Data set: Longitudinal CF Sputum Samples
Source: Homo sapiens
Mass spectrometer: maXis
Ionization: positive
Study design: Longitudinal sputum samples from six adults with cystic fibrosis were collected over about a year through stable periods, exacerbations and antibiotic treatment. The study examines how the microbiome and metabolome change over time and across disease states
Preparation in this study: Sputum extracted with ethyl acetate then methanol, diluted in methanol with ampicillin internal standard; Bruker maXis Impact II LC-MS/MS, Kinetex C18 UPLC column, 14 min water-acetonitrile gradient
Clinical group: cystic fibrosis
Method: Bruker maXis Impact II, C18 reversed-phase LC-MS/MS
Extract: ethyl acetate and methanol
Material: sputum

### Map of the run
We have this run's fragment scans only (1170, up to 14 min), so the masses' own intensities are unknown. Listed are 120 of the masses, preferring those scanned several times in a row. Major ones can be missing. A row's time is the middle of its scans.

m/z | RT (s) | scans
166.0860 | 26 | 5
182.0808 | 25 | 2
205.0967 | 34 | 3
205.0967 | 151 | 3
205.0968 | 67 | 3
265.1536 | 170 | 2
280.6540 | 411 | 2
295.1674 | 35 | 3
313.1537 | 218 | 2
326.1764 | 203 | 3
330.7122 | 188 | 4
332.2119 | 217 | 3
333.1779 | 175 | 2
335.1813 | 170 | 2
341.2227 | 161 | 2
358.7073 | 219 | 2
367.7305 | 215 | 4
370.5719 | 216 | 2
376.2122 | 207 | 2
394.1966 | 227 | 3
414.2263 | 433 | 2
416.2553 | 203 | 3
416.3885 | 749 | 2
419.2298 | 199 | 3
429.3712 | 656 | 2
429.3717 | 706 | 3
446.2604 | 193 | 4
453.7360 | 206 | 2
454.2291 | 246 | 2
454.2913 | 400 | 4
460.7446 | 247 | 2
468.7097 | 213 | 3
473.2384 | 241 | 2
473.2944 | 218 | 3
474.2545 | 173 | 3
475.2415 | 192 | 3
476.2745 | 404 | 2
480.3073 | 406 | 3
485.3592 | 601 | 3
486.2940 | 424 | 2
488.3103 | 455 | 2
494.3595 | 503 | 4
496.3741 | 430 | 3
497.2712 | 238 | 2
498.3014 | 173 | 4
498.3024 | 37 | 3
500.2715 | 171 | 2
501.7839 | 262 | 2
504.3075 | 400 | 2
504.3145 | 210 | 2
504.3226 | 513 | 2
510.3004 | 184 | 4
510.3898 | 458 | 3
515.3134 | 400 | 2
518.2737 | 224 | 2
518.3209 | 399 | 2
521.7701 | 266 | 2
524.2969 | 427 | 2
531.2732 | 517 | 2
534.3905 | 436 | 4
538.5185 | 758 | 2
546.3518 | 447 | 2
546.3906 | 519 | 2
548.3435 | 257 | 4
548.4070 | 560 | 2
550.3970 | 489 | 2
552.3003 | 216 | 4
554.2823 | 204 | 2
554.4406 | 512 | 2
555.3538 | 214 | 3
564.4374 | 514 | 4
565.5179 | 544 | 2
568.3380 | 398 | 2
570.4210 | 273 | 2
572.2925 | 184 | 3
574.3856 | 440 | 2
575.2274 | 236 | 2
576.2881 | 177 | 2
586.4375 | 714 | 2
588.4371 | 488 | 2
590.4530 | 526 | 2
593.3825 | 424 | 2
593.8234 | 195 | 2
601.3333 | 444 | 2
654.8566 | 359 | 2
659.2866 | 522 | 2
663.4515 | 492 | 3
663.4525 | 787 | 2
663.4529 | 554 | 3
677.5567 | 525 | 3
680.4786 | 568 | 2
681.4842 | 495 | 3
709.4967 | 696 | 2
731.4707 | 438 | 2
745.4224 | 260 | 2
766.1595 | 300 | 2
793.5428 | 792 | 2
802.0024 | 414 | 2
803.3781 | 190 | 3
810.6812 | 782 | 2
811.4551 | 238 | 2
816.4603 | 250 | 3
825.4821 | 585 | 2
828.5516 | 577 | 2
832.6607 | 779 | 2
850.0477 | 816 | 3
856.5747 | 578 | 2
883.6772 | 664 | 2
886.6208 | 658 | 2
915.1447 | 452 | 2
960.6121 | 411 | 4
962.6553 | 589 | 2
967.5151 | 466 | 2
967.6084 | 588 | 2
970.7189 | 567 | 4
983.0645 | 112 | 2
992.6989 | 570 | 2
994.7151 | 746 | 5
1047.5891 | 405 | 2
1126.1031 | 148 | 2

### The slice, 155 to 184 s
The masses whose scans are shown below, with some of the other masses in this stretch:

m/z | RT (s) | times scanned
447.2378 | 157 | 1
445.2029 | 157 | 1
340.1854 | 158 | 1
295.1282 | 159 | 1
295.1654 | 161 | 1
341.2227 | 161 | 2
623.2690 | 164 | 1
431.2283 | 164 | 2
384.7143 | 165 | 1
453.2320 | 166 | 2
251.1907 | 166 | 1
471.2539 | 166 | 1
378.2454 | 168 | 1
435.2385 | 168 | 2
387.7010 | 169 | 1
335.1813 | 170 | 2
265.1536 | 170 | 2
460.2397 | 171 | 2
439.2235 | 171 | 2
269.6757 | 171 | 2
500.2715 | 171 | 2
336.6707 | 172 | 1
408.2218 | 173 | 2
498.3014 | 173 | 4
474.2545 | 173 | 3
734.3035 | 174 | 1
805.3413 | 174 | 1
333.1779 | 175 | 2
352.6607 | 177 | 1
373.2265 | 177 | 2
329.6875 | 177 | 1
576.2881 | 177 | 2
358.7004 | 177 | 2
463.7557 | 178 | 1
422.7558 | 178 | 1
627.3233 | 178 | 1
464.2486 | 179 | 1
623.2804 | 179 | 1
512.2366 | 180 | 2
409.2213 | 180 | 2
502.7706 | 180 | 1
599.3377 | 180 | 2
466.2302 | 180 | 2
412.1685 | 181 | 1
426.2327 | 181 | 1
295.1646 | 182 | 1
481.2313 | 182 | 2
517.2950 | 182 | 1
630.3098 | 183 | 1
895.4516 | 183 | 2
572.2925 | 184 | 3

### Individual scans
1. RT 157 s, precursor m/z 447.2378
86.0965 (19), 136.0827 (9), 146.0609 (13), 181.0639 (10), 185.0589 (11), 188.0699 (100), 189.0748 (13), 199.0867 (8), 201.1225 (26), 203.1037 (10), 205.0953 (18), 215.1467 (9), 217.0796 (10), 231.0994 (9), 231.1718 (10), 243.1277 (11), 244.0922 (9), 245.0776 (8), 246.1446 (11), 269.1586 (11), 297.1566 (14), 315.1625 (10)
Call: By mass alone: 86.0965 C5H12N+. Possible markers: 86.0965 (leucine or isoleucine immonium). Formula: undetermined. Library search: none.

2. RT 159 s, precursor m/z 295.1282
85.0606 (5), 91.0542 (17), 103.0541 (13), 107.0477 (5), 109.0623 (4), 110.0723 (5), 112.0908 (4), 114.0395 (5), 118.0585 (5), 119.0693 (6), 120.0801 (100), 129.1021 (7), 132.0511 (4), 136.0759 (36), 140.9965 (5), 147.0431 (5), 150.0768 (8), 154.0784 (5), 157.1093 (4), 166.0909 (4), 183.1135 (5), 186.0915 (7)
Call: Ion C14H19N2O5+, likely [M+H]+ of C14H18N2O5; structure open. (p = 0.91). Likely class: Carboxylic acids and derivatives.
Possible structures for C14H18N2O5 [M+H]+ (probability): Glutamylphenylalanine, NC(CCC(=O)NC(Cc1ccccc1)C(=O)O)C(=O)O (15%); CC(=O)NC(CO)C(=O)NC(Cc1ccccc1)C(=O)O (7%); not listed (78%)

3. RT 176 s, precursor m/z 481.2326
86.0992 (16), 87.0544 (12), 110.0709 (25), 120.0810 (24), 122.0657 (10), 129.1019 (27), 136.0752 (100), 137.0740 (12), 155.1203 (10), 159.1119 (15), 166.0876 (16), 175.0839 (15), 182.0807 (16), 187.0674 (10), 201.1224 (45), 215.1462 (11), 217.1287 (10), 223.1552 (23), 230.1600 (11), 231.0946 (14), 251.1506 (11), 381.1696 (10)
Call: By mass alone: 136.0752 C8H10NO+, 129.1019 C6H13N2O+, 120.0810 C8H10N+, 110.0709 C5H8N3+. Possible markers: 136.0752 (tyrosine immonium), 120.0810 (phenylalanine immonium), 110.0709 (histidine immonium). Formula: undetermined. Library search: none.

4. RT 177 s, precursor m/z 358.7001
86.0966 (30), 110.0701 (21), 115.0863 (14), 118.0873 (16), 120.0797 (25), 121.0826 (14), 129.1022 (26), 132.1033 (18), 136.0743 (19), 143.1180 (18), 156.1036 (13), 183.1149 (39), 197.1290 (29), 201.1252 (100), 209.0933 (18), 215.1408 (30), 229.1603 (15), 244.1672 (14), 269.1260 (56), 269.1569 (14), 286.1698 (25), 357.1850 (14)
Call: By mass alone: 143.1180 C7H15N2O+, 129.1022 C6H13N2O+, 115.0863 C5H11N2O+, 86.0966 C5H12N+. Possible markers: 86.0966 (leucine or isoleucine immonium). Formula: undetermined. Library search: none.

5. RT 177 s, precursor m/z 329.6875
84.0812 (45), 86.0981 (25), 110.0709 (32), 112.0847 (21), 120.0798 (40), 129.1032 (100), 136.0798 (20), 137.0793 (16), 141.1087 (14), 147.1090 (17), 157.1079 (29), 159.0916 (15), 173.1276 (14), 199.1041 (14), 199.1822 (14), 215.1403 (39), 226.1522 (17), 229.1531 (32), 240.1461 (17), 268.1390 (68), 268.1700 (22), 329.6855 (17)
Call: By mass alone: 110.0709 C5H8N3+. Possible markers: 110.0709 (histidine immonium). Formula: undetermined. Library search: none.

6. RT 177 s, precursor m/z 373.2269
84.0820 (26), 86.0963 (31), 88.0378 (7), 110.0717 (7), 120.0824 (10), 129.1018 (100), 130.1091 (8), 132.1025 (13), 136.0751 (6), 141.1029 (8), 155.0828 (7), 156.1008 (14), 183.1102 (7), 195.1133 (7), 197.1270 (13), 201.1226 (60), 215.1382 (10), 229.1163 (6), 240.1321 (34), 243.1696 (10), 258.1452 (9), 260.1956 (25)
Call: By mass alone: 136.0751 C8H10NO+, 129.1018 C6H13N2O+, 86.0963 C5H12N+. Possible markers: 86.0963 (leucine or isoleucine immonium). Formula: undetermined. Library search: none.

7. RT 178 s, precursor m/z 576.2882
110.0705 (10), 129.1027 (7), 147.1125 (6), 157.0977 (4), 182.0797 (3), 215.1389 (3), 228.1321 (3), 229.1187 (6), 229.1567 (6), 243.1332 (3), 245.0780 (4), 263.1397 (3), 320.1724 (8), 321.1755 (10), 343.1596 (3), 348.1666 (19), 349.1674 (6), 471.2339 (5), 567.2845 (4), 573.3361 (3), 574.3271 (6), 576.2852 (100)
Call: By mass alone: 147.1125 C6H15N2O2+, 110.0705 C5H8N3+. Possible markers: 110.0705 (histidine immonium). Formula: undetermined. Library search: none.

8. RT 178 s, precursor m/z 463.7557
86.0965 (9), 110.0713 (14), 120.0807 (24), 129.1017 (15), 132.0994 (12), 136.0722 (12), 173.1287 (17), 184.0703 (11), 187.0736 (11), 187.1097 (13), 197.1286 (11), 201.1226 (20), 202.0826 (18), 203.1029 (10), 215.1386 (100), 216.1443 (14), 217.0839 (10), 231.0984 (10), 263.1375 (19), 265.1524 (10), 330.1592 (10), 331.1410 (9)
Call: By mass alone: 173.1287 C8H17N2O2+, 129.1017 C6H13N2O+, 120.0807 C8H10N+, 110.0713 C5H8N3+, 86.0965 C5H12N+. Possible markers: 120.0807 (phenylalanine immonium). Formula: undetermined. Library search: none.

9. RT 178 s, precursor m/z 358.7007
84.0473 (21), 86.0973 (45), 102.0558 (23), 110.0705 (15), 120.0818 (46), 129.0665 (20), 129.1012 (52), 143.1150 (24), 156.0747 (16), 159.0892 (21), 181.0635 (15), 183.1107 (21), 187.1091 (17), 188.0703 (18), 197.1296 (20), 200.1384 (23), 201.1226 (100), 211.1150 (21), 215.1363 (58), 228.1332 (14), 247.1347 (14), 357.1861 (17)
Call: By mass alone: 110.0705 C5H8N3+. Possible markers: 110.0705 (histidine immonium). Formula: undetermined. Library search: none.

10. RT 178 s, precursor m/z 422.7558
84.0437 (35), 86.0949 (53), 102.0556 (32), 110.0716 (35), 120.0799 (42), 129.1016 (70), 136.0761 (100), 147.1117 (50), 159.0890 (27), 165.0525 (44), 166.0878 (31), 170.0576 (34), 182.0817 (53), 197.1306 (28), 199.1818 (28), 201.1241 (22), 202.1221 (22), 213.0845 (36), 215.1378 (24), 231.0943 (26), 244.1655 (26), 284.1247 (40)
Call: By mass alone: 129.1016 C6H13N2O+, 120.0799 C8H10N+, 84.0437 C4H6NO+. Possible markers: 120.0799 (phenylalanine immonium), 84.0437 (glutamate or glutamine fragment). Formula: undetermined. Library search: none.

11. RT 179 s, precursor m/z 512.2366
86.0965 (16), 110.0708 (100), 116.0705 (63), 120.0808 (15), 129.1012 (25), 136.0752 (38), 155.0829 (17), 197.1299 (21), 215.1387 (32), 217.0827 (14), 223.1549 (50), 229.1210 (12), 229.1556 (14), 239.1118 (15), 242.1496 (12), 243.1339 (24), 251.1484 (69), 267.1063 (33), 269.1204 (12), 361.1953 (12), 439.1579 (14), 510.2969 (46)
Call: By mass alone: 136.0752 C8H10NO+, 120.0808 C8H10N+, 116.0705 C5H10NO2+, 110.0708 C5H8N3+, 86.0965 C5H12N+. Possible markers: 136.0752 (tyrosine immonium), 120.0808 (phenylalanine immonium), 110.0708 (histidine immonium). Formula: undetermined. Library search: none.

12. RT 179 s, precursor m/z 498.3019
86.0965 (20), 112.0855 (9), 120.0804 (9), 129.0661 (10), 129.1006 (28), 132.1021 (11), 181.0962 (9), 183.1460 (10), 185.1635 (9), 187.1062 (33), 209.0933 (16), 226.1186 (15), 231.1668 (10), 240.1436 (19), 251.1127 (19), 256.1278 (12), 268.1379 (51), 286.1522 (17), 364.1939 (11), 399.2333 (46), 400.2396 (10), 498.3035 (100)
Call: Ion C22H40N7O6+, likely [M+H]+ of C22H39N7O6; structure open. A better scan would help confirm this. (p = 0.91).
Possible structures for C22H39N7O6 [M+H]+ (probability): CC(C)CC(NC(=O)C(CCCNC(=N)N)NC(=O)C1CCC(=O)N1)C(=O)NC(C(=O)O)C(C)C (in silico) (11%); CCC(C)C(NC(=O)C(CCCNC(=N)N)NC(=O)C1CCC(=O)N1)C(=O)NC(C(=O)O)C(C)C (in silico) (4%); not listed (85%)

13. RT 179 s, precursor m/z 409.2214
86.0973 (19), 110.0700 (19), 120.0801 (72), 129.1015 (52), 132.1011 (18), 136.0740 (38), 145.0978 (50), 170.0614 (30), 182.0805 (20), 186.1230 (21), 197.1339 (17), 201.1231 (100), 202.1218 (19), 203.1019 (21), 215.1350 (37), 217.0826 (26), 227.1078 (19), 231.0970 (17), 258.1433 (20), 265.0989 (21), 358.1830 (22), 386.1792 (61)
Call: By mass alone: 120.0801 C8H10N+. Possible markers: 120.0801 (phenylalanine immonium). Formula: undetermined. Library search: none.

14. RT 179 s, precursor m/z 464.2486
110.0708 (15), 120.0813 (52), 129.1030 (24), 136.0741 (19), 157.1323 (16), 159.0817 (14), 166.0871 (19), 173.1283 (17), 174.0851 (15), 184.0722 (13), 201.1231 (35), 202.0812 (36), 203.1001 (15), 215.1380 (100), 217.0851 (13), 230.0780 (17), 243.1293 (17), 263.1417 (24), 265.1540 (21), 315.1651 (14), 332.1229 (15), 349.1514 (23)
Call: Tentative composition C22H34N5O6+. The call may need more than this one scan. (p = 0.53)

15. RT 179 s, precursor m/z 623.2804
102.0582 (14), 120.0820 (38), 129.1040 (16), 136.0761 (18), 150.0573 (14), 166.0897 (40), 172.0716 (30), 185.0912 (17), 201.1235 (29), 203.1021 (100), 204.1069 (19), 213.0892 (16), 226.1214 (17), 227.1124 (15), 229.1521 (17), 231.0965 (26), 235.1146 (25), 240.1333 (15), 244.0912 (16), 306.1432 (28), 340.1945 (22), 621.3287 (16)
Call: By mass alone: 172.0716 C6H10N3O3+. Formula: undetermined. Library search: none.

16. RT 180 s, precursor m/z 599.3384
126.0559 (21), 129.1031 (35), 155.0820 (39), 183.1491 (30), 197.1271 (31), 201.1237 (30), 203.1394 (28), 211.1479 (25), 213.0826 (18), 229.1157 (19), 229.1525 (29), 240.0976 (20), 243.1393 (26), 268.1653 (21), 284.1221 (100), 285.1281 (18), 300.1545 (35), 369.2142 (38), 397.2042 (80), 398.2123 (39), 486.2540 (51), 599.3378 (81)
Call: Ion C27H47N6O9+, likely [M+H]+ of C27H46N6O9; structure open. (p = 0.76)

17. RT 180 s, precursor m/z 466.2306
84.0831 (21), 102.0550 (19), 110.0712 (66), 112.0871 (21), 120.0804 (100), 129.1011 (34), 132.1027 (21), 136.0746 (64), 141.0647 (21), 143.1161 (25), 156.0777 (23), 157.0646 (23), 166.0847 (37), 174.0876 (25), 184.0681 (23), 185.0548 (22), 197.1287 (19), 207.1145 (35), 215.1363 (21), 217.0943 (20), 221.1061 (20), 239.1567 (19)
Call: By mass alone: 120.0804 C8H10N+, 112.0871 C5H10N3+, 110.0712 C5H8N3+, 102.0550 C4H8NO2+. Possible markers: 120.0804 (phenylalanine immonium), 110.0712 (histidine immonium). Formula: undetermined. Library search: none.

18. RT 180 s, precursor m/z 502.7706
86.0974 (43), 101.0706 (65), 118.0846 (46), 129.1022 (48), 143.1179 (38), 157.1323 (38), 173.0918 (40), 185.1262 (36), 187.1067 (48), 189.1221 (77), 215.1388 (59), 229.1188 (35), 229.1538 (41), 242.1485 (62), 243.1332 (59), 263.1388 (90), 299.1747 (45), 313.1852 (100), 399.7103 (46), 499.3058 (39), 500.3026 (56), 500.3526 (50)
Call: By mass alone: 173.0918 C7H13N2O3+, 143.1179 C7H15N2O+, 129.1022 C6H13N2O+, 101.0706 C4H9N2O+. Formula: undetermined. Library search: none.

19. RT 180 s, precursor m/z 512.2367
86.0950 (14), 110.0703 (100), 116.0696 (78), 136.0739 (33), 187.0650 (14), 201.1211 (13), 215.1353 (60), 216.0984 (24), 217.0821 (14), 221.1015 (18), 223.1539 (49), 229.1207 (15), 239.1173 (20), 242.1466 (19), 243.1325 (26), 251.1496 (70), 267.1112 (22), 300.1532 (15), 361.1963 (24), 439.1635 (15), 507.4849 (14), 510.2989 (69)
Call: Formula: undetermined. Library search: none.

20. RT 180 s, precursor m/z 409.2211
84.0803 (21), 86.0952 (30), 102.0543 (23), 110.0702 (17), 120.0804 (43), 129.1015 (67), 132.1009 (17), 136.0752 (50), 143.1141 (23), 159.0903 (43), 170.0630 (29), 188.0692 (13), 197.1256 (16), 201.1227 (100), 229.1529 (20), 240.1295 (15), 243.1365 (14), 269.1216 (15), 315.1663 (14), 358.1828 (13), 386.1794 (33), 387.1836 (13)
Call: By mass alone: 136.0752 C8H10NO+, 120.0804 C8H10N+, 102.0543 C4H8NO2+, 84.0803 C5H10N+. Possible markers: 136.0752 (tyrosine immonium), 120.0804 (phenylalanine immonium), 84.0803 (lysine or pipecolate immonium). Formula: undetermined. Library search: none.

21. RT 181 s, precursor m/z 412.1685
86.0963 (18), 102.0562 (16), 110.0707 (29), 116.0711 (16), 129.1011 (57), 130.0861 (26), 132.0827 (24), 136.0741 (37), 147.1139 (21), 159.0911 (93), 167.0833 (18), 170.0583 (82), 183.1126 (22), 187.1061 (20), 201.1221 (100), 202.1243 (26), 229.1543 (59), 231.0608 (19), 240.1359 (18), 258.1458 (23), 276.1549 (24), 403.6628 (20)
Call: By mass alone: 159.0911 C10H11N2+, 130.0861 C6H12NO2+, 110.0707 C5H8N3+, 86.0963 C5H12N+. Possible markers: 159.0911 (tryptophan immonium), 110.0707 (histidine immonium), 86.0963 (leucine or isoleucine immonium). Formula: undetermined. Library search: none.

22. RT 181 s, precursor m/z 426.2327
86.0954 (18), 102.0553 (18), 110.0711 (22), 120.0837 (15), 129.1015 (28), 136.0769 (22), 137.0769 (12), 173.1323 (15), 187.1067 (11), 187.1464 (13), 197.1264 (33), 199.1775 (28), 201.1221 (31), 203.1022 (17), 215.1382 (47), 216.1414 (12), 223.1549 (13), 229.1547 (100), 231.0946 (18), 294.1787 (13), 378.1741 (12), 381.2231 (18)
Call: Losses from the precursor: C8H13NO5 to 223.1549. By mass alone: 173.1323 C13H17+, 110.0711 C5H8N3+, 102.0553 C4H8NO2+. Possible markers: 110.0711 (histidine immonium). Formula: undetermined. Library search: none.

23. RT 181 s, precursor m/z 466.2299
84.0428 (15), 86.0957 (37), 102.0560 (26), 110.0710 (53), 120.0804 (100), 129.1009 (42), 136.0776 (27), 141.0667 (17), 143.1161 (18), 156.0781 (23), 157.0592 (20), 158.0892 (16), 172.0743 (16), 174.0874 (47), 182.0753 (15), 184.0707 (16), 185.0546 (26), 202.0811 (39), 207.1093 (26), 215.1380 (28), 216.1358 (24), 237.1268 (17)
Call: By mass alone: 120.0804 C8H10N+, 110.0710 C5H8N3+, 86.0957 C5H12N+. Possible markers: 120.0804 (phenylalanine immonium), 110.0710 (histidine immonium). Formula: undetermined. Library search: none.

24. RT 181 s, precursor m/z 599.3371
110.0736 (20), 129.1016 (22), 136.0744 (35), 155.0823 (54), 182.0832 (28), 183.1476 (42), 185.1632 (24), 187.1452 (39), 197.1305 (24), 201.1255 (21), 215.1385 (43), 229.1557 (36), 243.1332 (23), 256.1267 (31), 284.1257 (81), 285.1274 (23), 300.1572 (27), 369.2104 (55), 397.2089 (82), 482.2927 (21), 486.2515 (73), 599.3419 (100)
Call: Ion C27H47N6O9+, likely [M+H]+ of C27H46N6O9; structure open. A better scan would help confirm this. (p = 0.74)

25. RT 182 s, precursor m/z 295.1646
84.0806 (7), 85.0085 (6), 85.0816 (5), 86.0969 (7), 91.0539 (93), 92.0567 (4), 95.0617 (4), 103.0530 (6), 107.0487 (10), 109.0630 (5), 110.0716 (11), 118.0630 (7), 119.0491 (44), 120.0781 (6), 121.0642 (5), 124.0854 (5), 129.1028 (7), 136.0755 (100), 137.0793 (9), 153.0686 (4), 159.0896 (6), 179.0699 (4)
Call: Likely H-Tyr-Leu-OH, CC(C)CC(NC(=O)C(N)Cc1ccc(O)cc1)C(=O)O or a close isomer (C15H22N2O4, [M+H]+). (p = 0.88).
Possible structures for C15H22N2O4 [M+H]+ (probability): H-Tyr-Leu-OH, CC(C)CC(NC(=O)C(N)Cc1ccc(O)cc1)C(=O)O (37%); H-Tyr-Ile-OH, CCC(C)C(NC(=O)C(N)Cc1ccc(O)cc1)C(=O)O (9%); not listed (54%)

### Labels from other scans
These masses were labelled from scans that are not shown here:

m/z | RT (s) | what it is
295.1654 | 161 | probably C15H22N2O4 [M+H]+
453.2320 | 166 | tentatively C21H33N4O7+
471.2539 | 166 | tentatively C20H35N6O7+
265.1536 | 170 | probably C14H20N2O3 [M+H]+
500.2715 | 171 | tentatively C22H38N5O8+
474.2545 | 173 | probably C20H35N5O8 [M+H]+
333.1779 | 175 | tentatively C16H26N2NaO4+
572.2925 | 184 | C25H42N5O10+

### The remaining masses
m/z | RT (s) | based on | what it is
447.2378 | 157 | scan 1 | not assigned
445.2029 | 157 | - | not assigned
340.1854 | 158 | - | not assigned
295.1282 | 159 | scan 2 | probably C14H18N2O5 [M+H]+
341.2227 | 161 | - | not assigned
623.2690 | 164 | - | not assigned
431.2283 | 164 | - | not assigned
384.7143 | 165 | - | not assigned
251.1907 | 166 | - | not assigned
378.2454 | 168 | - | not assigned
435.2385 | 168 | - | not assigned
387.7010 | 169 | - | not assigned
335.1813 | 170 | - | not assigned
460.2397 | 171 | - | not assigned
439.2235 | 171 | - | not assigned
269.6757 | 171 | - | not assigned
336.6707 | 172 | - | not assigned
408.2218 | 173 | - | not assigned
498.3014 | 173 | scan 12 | probably C22H39N7O6 [M+H]+
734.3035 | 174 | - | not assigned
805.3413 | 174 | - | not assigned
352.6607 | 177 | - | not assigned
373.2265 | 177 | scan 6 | not assigned
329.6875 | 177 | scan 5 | not assigned
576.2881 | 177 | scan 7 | not assigned
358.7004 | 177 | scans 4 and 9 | not assigned
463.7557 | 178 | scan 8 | not assigned
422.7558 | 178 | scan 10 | not assigned
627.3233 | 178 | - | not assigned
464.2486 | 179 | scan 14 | tentatively C22H34N5O6+
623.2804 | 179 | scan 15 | not assigned
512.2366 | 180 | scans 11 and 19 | not assigned
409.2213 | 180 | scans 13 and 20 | not assigned
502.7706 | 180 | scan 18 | not assigned
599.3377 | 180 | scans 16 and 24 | probably C27H46N6O9 [M+H]+
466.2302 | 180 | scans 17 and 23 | not assigned
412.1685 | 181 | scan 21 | not assigned
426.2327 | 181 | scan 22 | not assigned
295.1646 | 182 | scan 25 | likely H-Tyr-Leu-OH or an isomer, C15H22N2O4 [M+H]+
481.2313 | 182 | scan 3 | not assigned
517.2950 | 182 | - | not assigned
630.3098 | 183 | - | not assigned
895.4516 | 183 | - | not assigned